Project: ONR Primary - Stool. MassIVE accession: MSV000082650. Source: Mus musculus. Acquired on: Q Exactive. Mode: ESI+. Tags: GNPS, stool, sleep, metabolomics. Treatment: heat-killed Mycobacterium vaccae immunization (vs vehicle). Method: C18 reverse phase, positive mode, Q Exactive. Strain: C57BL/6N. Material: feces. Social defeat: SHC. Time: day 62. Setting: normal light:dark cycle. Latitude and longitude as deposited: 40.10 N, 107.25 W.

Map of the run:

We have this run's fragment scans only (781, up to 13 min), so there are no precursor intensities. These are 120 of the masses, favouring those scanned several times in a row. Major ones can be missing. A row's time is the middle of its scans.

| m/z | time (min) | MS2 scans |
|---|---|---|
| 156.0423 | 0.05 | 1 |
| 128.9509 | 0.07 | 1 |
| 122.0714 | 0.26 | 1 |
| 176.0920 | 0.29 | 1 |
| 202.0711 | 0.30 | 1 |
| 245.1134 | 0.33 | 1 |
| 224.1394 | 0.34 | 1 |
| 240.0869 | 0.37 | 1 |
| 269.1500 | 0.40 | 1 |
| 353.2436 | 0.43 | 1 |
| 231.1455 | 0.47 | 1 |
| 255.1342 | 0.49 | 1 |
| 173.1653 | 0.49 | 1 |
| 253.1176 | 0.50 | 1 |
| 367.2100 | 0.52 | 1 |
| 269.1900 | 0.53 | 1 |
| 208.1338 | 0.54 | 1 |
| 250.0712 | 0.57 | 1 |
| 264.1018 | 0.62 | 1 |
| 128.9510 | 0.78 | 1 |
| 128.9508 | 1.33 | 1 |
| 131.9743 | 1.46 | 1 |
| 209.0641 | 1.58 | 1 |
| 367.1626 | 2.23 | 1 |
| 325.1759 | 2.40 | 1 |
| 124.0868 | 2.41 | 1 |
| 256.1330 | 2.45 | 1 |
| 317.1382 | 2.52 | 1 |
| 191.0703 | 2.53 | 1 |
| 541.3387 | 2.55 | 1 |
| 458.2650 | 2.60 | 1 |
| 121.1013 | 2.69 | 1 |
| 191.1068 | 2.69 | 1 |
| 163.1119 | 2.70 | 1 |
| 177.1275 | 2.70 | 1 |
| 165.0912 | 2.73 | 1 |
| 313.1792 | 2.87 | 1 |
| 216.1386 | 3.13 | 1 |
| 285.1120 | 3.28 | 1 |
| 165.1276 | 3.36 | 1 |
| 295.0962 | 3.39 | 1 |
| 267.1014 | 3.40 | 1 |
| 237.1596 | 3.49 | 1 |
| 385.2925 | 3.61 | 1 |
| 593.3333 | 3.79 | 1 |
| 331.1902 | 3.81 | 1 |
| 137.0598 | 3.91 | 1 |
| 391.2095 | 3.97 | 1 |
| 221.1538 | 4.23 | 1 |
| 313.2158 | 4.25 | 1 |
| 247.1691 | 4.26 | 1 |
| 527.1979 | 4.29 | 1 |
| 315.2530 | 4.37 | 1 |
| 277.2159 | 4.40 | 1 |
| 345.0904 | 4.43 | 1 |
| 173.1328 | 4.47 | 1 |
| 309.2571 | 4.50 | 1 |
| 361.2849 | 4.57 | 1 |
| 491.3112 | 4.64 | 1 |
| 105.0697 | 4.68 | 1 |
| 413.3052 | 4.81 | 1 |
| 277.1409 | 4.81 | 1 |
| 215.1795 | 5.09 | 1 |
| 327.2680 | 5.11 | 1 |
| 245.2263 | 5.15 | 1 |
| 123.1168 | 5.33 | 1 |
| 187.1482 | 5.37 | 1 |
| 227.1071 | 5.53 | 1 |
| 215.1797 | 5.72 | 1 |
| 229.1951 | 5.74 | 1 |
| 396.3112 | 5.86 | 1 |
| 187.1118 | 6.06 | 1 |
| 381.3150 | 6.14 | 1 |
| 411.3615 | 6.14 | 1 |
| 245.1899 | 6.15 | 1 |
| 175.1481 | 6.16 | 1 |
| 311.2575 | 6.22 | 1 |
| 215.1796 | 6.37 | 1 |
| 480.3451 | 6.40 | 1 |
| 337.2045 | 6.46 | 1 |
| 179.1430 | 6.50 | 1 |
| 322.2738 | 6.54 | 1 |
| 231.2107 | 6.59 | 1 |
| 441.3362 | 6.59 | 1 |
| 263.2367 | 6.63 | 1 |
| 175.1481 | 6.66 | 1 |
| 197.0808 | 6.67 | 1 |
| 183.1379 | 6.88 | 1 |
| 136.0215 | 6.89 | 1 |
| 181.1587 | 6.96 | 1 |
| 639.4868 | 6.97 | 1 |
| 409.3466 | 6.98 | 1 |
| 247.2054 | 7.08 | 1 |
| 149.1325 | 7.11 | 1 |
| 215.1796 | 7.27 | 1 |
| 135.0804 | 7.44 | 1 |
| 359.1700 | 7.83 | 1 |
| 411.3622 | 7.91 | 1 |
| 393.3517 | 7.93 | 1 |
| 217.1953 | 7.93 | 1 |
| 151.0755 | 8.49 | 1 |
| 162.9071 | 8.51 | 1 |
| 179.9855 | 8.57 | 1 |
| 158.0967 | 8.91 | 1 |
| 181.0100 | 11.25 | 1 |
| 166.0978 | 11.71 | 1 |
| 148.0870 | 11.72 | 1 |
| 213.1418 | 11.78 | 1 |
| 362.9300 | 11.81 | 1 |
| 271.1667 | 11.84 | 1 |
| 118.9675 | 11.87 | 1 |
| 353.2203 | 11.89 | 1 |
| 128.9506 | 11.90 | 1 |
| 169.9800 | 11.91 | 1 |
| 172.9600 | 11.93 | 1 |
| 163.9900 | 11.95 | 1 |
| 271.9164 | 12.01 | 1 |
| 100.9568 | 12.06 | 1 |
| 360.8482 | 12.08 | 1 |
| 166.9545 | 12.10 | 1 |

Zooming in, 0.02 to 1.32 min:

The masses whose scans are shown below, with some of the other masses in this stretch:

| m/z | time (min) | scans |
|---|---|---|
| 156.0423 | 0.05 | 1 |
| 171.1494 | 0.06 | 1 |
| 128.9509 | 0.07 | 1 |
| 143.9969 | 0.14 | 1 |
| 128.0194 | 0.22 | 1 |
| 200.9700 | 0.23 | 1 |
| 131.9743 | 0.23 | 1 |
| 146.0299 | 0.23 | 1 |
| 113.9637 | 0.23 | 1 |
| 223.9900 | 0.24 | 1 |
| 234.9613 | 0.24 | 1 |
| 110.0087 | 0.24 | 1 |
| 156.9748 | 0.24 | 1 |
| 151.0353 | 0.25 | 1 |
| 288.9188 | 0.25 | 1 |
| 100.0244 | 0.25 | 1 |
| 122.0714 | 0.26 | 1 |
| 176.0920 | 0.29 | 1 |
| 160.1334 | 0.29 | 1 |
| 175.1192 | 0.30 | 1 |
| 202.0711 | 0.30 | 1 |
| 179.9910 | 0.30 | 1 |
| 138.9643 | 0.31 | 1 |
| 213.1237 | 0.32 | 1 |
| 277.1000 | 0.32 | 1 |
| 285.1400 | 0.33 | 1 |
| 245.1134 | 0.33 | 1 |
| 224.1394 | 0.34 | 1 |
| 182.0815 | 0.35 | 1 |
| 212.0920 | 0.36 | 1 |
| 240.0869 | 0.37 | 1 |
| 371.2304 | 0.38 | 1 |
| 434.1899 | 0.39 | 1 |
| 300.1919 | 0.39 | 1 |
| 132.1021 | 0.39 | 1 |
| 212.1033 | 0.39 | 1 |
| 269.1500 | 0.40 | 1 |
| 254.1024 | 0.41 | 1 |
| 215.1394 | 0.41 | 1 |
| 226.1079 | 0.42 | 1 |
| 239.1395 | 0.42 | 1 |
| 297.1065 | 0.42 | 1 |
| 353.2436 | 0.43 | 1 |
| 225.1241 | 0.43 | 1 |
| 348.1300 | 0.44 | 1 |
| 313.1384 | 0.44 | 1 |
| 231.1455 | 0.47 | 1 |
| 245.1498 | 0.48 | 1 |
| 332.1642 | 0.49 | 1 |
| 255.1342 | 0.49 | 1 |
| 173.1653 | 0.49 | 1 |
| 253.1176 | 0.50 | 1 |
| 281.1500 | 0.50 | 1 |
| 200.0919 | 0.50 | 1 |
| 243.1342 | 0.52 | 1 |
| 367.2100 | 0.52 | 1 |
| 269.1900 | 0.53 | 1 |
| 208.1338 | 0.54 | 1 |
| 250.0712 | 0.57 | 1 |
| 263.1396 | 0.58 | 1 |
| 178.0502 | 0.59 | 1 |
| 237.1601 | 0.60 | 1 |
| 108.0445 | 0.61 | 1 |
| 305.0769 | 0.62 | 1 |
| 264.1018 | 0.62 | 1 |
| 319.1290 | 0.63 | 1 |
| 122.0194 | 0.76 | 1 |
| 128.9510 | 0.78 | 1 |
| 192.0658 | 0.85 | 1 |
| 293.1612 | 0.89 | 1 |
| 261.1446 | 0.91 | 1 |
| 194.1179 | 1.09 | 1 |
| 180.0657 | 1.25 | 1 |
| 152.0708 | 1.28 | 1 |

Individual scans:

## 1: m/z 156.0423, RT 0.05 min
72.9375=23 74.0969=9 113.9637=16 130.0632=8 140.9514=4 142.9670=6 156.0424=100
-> Likely inorganic or metal-containing ion. This scan alone may not settle the call.

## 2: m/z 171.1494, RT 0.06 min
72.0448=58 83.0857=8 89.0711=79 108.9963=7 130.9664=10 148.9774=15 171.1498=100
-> C9H19N2O+; most likely C9H18N2O as [M+H]+. No structure assigned.
Peaks: 72.0448 C3H6NO+ loss of C6H13N; 83.0857 C6H11+ loss of C3H8N2O; 89.0711 C3H9N2O+ loss of C6H10; 171.1498 precursor
Structure candidates for C9H18N2O [M+H]+, most likely first: 0.28 3-Cyclohexyl-1,1-dimethylurea, CN(C)C(=O)NC1CCCCC1; 0.72 none of these

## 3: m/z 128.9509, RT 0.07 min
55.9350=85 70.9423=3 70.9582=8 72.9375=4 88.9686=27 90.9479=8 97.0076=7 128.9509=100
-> Likely inorganic or metal-containing ion.

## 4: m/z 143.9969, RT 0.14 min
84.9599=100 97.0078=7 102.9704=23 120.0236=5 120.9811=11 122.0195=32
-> Likely inorganic or metal-containing ion. This scan alone may not settle the call.

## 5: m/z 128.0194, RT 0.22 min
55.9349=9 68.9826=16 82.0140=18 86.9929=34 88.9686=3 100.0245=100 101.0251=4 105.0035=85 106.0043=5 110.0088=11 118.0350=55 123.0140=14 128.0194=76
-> Likely magnesium adduct ion: MgC3H6NO3+.

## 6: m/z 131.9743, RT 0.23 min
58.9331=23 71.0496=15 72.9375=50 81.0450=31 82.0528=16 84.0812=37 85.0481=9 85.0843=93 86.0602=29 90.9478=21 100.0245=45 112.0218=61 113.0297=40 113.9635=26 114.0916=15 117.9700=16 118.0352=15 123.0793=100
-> Likely iron adduct ion: FeC2H6NO2+. This scan alone may not settle the call.

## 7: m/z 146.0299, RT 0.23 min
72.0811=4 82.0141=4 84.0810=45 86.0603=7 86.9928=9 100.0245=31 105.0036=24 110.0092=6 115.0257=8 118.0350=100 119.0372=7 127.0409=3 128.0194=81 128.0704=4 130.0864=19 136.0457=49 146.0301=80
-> Likely magnesium adduct ion: MgC3H8NO4+.

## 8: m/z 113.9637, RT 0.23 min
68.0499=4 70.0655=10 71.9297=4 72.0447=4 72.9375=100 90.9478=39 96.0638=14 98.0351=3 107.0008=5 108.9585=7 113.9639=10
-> Likely iron adduct ion: FeC2H4NO+.

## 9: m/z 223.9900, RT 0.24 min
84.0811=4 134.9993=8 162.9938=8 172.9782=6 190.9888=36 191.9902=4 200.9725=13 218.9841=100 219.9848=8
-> Likely metal adduct ion.

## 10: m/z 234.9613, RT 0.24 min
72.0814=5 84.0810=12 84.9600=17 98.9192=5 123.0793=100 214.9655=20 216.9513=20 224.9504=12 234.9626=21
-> Likely inorganic or metal-containing ion. This scan alone may not settle the call.

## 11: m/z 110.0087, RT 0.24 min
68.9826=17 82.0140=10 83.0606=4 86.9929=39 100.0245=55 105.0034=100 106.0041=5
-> Likely magnesium adduct ion: MgC3H4NO2+.

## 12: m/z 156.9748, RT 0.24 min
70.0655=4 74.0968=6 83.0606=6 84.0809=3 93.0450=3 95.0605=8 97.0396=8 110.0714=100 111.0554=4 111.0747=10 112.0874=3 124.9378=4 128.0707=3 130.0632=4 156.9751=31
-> No confident match or formula.

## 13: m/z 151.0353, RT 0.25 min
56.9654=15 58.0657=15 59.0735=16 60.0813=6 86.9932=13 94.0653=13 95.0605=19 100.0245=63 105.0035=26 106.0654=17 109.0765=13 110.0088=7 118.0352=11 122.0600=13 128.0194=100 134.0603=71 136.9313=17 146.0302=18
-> Likely magnesium adduct ion: MgC5H7N2O2+.

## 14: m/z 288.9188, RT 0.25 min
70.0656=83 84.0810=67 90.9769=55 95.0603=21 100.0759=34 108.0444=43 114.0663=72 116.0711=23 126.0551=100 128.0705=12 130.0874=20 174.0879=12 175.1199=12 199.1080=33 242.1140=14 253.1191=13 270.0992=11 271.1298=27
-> Likely inorganic or metal-containing ion. This scan alone may not settle the call.

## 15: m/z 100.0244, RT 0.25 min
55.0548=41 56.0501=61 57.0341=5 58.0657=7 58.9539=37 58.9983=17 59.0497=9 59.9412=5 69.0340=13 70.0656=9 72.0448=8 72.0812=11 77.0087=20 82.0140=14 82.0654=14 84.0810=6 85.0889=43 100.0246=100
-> Likely magnesium adduct ion: MgC2H6NO2+.

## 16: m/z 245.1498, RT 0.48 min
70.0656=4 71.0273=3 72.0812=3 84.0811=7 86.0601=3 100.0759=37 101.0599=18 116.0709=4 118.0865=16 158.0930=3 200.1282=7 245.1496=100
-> The ion is C11H21N2O4+.
Peaks: 70.0656 C4H8N+ loss of C7H13NO4; 72.0812 C4H10N+ loss of C7H11NO4; 84.0811 C5H10N+ loss of C6H11NO4; 86.0601 C4H8NO+ loss of C7H13NO3; 100.0759 C5H10NO+ loss of C6H11NO3; 101.0599 C5H9O2+ loss of C6H12N2O2; 116.0709 C5H10NO2+ loss of C6H11NO2; 118.0865 C5H12NO2+ loss of C6H9NO2; 200.1282 C10H18NO3+ loss of CH3NO; 245.1496 precursor

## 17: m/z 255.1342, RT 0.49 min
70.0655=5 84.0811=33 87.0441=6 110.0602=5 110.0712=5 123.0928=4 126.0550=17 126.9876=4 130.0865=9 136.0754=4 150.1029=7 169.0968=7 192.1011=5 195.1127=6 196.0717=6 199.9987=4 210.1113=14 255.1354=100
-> C12H19N2O4+; most likely C12H18N2O4 as [M+H]+. No structure assigned. Class: Carboxylic acids and derivatives.
Peaks: 70.0655 C4H8N+ loss of C8H11NO4; 84.0811 C5H10N+ loss of C7H9NO4; 87.0441 C4H7O2+ loss of C8H12N2O2; 110.0602 C6H8NO+ loss of C6H11NO3; 123.0928 C7H11N2+ loss of C5H8O4; 126.0550 C6H8NO2+ loss of C6H11NO2; 130.0865 C6H12NO2+ loss of C6H7NO2; 136.0754 C8H10NO+ loss of C4H9NO3; 169.0968 C8H13N2O2+ loss of C4H6O2; 195.1127 C10H15N2O2+ loss of C2H4O2; 255.1354 precursor
Structure candidates for C12H18N2O4 [M+H]+, most likely first: 0.25 Pyridosine, Cc1cc(=O)c(O)cn1CCCCC(N)C(=O)O; 0.07 Furosine, NC(CCCCNCC(=O)c1ccco1)C(=O)O; 0.04 Cc1c(O)c(=O)ccn1CCCCC(N)C(=O)O; 0.64 none of these

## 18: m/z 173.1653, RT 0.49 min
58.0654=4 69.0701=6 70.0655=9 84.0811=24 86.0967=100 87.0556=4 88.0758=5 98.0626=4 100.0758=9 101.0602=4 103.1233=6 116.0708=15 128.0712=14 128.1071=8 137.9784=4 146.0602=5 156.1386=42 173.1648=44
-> C9H21N2O+; most likely C9H20N2O as [M+H]+. No structure assigned.
Peaks: 58.0654 C3H8N+ loss of C6H13NO; 69.0701 C5H9+ loss of C4H12N2O; 70.0655 C4H8N+ loss of C5H13NO; 84.0811 C5H10N+ loss of C4H11NO; 86.0967 C5H12N+ loss of C4H9NO; 87.0556 C3H7N2O+ loss of C6H14; 88.0758 C4H10NO+ loss of C5H11N; 100.0758 C5H10NO+ loss of C4H11N; 103.1233 C5H15N2+ loss of C4H6O; 128.1071 C7H14NO+ loss of C2H7N; 156.1386 C9H18NO+ loss of NH3; 173.1648 precursor

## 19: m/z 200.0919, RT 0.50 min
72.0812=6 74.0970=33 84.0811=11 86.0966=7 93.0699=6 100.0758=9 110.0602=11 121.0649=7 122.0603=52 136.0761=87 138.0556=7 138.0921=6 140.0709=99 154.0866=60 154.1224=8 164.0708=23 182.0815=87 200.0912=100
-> The ion is C9H14NO4+.
Peaks: 72.0812 C4H10N+ loss of C5H4O4; 84.0811 C5H10N+ loss of C4H4O4; 86.0966 C5H12N+ loss of C4H2O4; 93.0699 C7H9+ loss of C2H5NO4; 100.0758 C5H10NO+ loss of C4H4O3; 110.0602 C6H8NO+ loss of C3H6O3; 121.0649 C8H9O+ loss of CH5NO3; 122.0603 C7H8NO+ loss of C2H6O3; 136.0761 C8H10NO+ loss of CH2O2 + H2O; 138.0556 C7H8NO2+ loss of C2H6O2; 138.0921 C8H12NO+ loss of CH2O3; 140.0709 C7H10NO2+ loss of C2H4O2; 154.0866 C8H12NO2+ loss of CH2O2; 164.0708 C9H10NO2+ loss of 2 H2O; 182.0815 C9H12NO3+ loss of H2O; 200.0912 precursor

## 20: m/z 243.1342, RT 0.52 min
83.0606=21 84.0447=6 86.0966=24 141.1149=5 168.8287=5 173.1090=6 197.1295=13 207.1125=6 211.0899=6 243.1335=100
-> The ion is C11H19N2O4+.
Peaks: 83.0606 C4H7N2+ loss of C7H12O4; 84.0447 C4H6NO+ loss of C7H13NO3; 86.0966 C5H12N+ loss of C6H7NO4; 197.1295 C10H17N2O2+ loss of CH2O2; 207.1125 C11H15N2O2+ loss of 2 H2O; 243.1335 precursor
Structure candidates for C11H18N2O4 [M+H]+, most likely first: 0.15 Pyroglutamylleucine, CC(C)CC(NC(=O)C1CCC(=O)N1)C(=O)O; 0.05 CC(C)CC1NC(=O)C(CCC(=O)O)NC1=O; 0.03 PyroglutamylIsoleucine, CCC(C)C(NC(=O)C1CCC(=O)N1)C(=O)O; 0.77 none of these

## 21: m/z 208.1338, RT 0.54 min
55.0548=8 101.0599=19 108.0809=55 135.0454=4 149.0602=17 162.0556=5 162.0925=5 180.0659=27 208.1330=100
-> The ion is C12H18NO2+.
Peaks: 55.0548 C4H7+ loss of C8H11NO2; 101.0599 C5H9O2+ loss of C7H9N; 108.0809 C7H10N+ loss of C5H8O2; 149.0602 C9H9O2+ loss of C3H9N; 162.0925 C10H12NO+ loss of C2H6O; 208.1330 precursor

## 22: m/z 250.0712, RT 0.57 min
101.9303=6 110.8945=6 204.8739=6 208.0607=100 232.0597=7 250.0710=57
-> C12H12NO5+; most likely C12H11NO5 as [M+H]+. No structure assigned.
Peaks: 208.0607 C10H10NO4+ loss of C2H2O; 232.0597 C12H10NO4+ loss of H2O; 250.0710 precursor
Structure candidates for C12H11NO5 [M+H]+, most likely first: 0.11 N-(7-hydroxy-8-methoxy-2-oxochromen-3-yl)acetamide, COc1c(O)ccc2cc(NC(C)=O)c(=O)oc12; 0.05 N-(7-hydroxy-6-methoxy-2-oxochromen-3-yl)acetamide, COc1cc2cc(NC(C)=O)c(=O)oc2cc1O; 0.04 (7-methoxy-2-methyl-4-oxo-3,1-benzoxazin-6-yl) acetate, COc1cc2nc(C)oc(=O)c2cc1OC(C)=O; 0.80 none of these

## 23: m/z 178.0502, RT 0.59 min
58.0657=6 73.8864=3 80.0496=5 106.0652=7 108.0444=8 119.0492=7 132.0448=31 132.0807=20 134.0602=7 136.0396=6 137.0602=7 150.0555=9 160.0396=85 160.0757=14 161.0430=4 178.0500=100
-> The ion is C9H8NO3+.
Peaks: 80.0496 C5H6N+ loss of C4H2O3; 106.0652 C7H8N+ loss of C2O3; 108.0444 C6H6NO+ loss of C3H2O2; 119.0492 C8H7O+ loss of CHNO2; 132.0448 C8H6NO+ loss of CH2O2; 134.0602 C8H8NO+ loss of CO2; 136.0396 C7H6NO2+ loss of C2H2O; 150.0555 C8H8NO2+ loss of CO; 160.0396 C9H6NO2+ loss of H2O; 178.0500 precursor

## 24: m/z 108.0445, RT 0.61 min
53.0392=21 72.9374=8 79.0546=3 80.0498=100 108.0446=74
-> The ion is C6H6NO+.
Peaks: 53.0392 C4H5+ loss of C2HNO; 80.0498 C5H6N+ loss of CO; 108.0446 precursor

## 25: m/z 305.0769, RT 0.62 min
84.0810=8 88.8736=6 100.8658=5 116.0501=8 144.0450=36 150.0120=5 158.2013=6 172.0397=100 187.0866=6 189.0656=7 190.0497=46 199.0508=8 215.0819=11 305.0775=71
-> C14H13N2O6+; most likely C14H12N2O6 as [M+H]+. No structure assigned.
Peaks: 116.0501 C8H6N+ loss of C6H7NO6; 144.0450 C9H6NO+ loss of C5H7NO5; 172.0397 C10H6NO2+ loss of C4H7NO4; 187.0866 C11H11N2O+ loss of C3H2O5; 189.0656 C10H9N2O2+ loss of C4H4O4; 190.0497 C10H8NO3+ loss of C4H5NO3; 199.0508 C11H7N2O2+ loss of C3H6O4; 215.0819 C12H11N2O2+ loss of C2H2O4; 305.0775 precursor
Structure candidates for C14H12N2O6 [M+H]+, most likely first: 0.25 2-(2-oxo-1,2-dihydroquinoline-4-carboxamido)succinic acid, O=C(O)CC(NC(=O)c1cc(O)nc2ccccc12)C(=O)O; 0.75 none of these

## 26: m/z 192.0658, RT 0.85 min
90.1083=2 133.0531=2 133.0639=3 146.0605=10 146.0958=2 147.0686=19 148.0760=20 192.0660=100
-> C10H10NO3+; most likely C10H9NO3 as [M+H]+. No structure assigned.
Peaks: 133.0531 C8H7NO+•; 146.0605 C9H8NO+ loss of CH2O2; 147.0686 C9H9NO+•; 148.0760 C9H10NO+ loss of CO2; 192.0660 precursor

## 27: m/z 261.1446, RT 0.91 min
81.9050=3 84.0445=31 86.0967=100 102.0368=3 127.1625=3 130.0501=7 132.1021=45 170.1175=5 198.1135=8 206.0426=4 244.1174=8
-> [M+H]+, C11H20N2O5, CC(C)CC(N=C(O)CCC(N)C(=O)O)C(=O)O, gamma-Glutamylleucine [level 2] No standard was run, so an isomer is possible.
Peaks: 84.0445 C4H6NO+ loss of C7H15NO4; 86.0967 C5H12N+ loss of C6H9NO5; 130.0501 C5H8NO3+ loss of C6H13NO2; 132.1021 C6H14NO2+ loss of C5H7NO3; 170.1175 C9H16NO2+ loss of C2H5NO3; 198.1135 C10H16NO3+ loss of CH5NO2; 244.1174 C11H18NO5+ loss of NH3

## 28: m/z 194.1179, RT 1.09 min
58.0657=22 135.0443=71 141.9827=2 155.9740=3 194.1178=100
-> C11H16NO2+; most likely C11H15NO2 as [M+H]+. No structure assigned.
Peaks: 58.0657 C3H8N+ loss of C8H8O2; 135.0443 C8H7O2+ loss of C3H9N; 194.1178 precursor
Structure candidates for C11H15NO2 [M+H]+, most likely first: 0.21 1,3-Benzodioxolylbutanamine, CCC(N)Cc1ccc2c(c1)OCO2; 0.04 3-[[ethyl(methyl)amino]methyl]benzoic acid, CCN(C)Cc1cccc(C(=O)O)c1; 0.03 CNC(C)Cc1cccc(C(=O)O)c1 (in silico); 0.72 none of these

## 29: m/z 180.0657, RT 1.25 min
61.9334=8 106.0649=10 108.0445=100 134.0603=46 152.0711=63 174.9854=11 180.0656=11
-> The ion is C9H10NO3+.
Peaks: 106.0649 C7H8N+ loss of C2H2O3; 108.0445 C6H6NO+ loss of C3H4O2; 134.0603 C8H8NO+ loss of CH2O2; 152.0711 C8H10NO2+ loss of CO; 180.0656 precursor
Structure candidates, most likely first: 0.17 2-[2-formyl-5-(hydroxymethyl)pyrrol-1-yl]propanoic acid, CC(C(=O)O)n1c(C=O)ccc1CO as [M+H-H2O]+ (in silico); 0.04 CC1C(=O)OCc2ccc(C=O)n21 as [M+H]+; 0.79 none of these

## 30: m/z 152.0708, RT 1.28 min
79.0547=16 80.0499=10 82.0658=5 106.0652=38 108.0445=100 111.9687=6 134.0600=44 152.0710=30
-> The ion is C8H10NO2+. Possibly formed in the source.
Peaks: 79.0547 C6H7+ loss of C2H3NO2; 80.0499 C5H6N+ loss of C3H4O2; 82.0658 C5H8N+ loss of C3H2O2; 106.0652 C7H8N+ loss of CH2O2; 108.0445 C6H6NO+ loss of C2H4O; 134.0600 C8H8NO+ loss of H2O; 152.0710 precursor

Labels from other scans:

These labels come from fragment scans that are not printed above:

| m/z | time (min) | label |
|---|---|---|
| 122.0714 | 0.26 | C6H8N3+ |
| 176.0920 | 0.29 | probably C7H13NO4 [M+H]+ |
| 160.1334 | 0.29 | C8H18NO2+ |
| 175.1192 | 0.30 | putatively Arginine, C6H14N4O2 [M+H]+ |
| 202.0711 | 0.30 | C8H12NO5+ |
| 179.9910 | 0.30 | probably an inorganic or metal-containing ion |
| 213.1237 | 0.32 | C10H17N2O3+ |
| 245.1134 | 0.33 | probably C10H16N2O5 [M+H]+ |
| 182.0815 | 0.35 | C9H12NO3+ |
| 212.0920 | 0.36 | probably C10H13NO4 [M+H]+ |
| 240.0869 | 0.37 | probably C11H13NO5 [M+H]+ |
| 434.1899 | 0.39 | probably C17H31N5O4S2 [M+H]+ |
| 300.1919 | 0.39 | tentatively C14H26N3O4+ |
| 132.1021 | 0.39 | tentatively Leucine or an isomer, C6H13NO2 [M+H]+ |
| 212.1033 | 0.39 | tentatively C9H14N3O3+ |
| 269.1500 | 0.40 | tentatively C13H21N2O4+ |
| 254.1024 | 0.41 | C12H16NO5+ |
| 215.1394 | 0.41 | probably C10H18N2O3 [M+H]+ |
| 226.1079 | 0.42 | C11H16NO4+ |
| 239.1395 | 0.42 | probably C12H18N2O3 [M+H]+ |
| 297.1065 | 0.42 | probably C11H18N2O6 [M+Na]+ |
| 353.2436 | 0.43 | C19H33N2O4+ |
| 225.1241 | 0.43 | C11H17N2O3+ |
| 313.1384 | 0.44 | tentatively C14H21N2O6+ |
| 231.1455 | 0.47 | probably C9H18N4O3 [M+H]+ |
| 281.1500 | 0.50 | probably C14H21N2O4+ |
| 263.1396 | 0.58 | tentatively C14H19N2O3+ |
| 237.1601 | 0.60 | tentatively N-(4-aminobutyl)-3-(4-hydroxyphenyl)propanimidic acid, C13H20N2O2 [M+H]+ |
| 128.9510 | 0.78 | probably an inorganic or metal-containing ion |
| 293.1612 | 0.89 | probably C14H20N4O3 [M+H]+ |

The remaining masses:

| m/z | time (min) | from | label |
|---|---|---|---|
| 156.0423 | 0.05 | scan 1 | probably an inorganic or metal-containing ion |
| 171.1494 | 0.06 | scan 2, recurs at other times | probably C9H18N2O [M+H]+ (perhaps background, or a peak's tail) |
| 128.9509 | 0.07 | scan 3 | probably an inorganic or metal-containing ion |
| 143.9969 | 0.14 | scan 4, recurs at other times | probably an inorganic or metal-containing ion (perhaps background, or a peak's tail) |
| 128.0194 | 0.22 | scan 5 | probably a magnesium adduct ion |
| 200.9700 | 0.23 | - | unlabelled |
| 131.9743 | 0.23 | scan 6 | probably an iron adduct ion |
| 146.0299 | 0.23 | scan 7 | probably a magnesium adduct ion |
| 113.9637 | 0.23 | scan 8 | probably an iron adduct ion |
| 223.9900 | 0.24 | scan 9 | probably a metal adduct ion |
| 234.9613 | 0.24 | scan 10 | probably an inorganic or metal-containing ion |
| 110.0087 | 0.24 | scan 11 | probably a magnesium adduct ion |
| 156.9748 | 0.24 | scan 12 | unlabelled |
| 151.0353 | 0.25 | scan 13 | probably a magnesium adduct ion |
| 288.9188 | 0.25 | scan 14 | probably an inorganic or metal-containing ion |
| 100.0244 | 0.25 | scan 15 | probably a magnesium adduct ion |
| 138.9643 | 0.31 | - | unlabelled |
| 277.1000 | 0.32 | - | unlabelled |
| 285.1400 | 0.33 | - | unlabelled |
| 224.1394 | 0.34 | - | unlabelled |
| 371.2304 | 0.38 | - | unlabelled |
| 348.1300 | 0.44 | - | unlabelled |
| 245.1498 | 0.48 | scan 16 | C11H21N2O4+ |
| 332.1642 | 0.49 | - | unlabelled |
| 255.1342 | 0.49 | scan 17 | probably C12H18N2O4 [M+H]+ |
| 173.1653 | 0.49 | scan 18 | probably C9H20N2O [M+H]+ |
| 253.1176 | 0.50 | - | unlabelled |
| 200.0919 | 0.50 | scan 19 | C9H14NO4+ |
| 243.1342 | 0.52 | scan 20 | C11H19N2O4+ |
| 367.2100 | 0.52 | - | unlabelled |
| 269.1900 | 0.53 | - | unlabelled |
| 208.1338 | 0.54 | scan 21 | C12H18NO2+ |
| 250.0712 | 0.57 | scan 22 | probably C12H11NO5 [M+H]+ |
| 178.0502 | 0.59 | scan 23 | C9H8NO3+ |
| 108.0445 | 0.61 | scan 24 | C6H6NO+ |
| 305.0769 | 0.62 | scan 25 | probably C14H12N2O6 [M+H]+ |
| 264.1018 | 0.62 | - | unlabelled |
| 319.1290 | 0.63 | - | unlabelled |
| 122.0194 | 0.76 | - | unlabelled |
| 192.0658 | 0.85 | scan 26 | probably C10H9NO3 [M+H]+ |
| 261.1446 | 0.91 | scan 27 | putatively gamma-Glutamylleucine or an isomer, C11H20N2O5 [M+H]+ |
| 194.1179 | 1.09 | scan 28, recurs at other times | probably C11H15NO2 [M+H]+ (perhaps background, or a peak's tail) |
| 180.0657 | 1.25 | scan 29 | C9H10NO3+ |
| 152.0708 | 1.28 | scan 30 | C8H10NO2+ |